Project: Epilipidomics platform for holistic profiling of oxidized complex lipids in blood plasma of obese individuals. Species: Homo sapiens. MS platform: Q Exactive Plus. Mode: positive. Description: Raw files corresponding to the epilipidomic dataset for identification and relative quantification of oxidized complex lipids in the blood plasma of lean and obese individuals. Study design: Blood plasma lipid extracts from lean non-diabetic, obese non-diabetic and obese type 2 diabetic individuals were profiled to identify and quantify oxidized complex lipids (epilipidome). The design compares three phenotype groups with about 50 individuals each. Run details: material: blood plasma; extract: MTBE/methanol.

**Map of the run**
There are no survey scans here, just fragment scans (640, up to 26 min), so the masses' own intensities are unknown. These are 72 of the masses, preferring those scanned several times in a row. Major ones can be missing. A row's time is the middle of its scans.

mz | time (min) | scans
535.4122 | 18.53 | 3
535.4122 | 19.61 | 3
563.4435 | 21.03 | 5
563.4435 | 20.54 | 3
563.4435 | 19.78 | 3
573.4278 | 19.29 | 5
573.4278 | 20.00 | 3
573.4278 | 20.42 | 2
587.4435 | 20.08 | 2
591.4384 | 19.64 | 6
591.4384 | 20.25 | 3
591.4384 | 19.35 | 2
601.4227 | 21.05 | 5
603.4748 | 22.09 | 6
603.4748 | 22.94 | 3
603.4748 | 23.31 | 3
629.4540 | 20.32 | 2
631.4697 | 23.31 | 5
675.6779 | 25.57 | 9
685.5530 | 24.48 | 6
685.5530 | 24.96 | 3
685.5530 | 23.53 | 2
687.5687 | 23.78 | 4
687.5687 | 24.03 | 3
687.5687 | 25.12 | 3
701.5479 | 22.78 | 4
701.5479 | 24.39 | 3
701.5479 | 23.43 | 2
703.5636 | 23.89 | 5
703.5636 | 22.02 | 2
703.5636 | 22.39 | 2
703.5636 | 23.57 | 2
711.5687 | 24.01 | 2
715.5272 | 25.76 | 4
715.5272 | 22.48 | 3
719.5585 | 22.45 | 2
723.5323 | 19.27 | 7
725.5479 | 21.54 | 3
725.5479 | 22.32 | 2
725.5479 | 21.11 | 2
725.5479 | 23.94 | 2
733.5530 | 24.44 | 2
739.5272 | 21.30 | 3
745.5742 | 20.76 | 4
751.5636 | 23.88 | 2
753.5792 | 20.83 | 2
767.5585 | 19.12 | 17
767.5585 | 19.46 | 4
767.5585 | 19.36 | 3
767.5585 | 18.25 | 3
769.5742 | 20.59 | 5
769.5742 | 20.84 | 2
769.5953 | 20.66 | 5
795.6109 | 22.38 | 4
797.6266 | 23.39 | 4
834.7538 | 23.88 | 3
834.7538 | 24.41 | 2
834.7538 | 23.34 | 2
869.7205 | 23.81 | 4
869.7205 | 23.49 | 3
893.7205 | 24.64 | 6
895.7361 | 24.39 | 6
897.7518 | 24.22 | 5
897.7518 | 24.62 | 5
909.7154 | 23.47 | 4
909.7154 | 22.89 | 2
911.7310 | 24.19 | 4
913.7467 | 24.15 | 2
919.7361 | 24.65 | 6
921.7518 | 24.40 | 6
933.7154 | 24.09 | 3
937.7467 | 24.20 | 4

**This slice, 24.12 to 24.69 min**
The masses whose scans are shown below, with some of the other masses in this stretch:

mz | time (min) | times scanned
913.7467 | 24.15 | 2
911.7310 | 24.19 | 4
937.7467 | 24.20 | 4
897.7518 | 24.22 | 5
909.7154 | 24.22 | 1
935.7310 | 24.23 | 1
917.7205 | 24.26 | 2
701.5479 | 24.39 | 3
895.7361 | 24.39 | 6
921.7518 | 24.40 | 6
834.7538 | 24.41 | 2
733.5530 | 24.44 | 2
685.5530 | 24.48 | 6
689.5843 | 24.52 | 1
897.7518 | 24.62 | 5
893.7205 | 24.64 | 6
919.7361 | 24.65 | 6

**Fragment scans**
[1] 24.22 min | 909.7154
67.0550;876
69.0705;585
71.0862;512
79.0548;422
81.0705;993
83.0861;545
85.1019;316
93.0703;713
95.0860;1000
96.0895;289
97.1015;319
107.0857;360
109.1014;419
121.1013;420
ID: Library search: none. Formula: undetermined. Small ions: 95.0860 C7H11+, 93.0703 C7H9+, 81.0705 C6H9+, 69.0705 C5H9+, 67.0550 C5H7+.

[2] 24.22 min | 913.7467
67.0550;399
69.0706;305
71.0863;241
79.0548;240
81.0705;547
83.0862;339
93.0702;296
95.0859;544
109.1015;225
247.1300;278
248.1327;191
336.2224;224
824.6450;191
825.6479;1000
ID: Fragments: 95.0859 C7H11+, 81.0705 C6H9+. Best ion formula, uncertain: C55H102NaO8+.

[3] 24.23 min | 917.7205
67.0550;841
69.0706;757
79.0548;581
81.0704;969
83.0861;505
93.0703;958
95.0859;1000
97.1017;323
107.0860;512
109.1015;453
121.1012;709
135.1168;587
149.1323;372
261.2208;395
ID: Best ion formula, uncertain: C57H98NaO7+. This scan alone may not settle the call.

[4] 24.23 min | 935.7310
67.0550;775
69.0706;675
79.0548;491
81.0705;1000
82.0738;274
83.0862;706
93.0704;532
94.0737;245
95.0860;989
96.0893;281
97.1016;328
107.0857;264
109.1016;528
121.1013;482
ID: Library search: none. Formula: undetermined. Small ions: 95.0860 C7H11+, 93.0704 C7H9+, 83.0862 C6H11+, 81.0705 C6H9+, 69.0706 C5H9+.

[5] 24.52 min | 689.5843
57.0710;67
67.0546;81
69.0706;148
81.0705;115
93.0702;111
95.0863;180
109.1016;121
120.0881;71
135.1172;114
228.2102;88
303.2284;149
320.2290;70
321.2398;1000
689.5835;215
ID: Best ion formula, uncertain: C45H78NaO3+.

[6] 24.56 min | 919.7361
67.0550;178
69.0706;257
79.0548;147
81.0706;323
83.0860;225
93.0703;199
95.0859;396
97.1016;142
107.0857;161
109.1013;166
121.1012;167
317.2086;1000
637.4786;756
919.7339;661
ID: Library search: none. Formula: undetermined. Small ions: 95.0859 C7H11+, 93.0703 C7H9+, 83.0860 C6H11+, 81.0706 C6H9+, 69.0706 C5H9+.

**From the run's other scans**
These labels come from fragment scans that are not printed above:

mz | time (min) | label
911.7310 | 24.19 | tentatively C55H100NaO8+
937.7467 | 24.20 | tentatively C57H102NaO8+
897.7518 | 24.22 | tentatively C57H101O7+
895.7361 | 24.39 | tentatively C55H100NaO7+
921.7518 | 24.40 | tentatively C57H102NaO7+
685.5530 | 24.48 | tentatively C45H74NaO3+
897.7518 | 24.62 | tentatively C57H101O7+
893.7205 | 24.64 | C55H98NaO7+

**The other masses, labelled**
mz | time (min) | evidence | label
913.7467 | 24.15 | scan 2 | tentatively C55H102NaO8+
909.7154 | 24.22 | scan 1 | unassigned
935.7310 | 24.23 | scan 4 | unassigned
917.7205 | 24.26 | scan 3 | tentatively C57H98NaO7+
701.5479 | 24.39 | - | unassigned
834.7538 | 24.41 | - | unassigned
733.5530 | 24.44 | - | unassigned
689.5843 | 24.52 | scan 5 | tentatively C45H78NaO3+
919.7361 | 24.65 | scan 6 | unassigned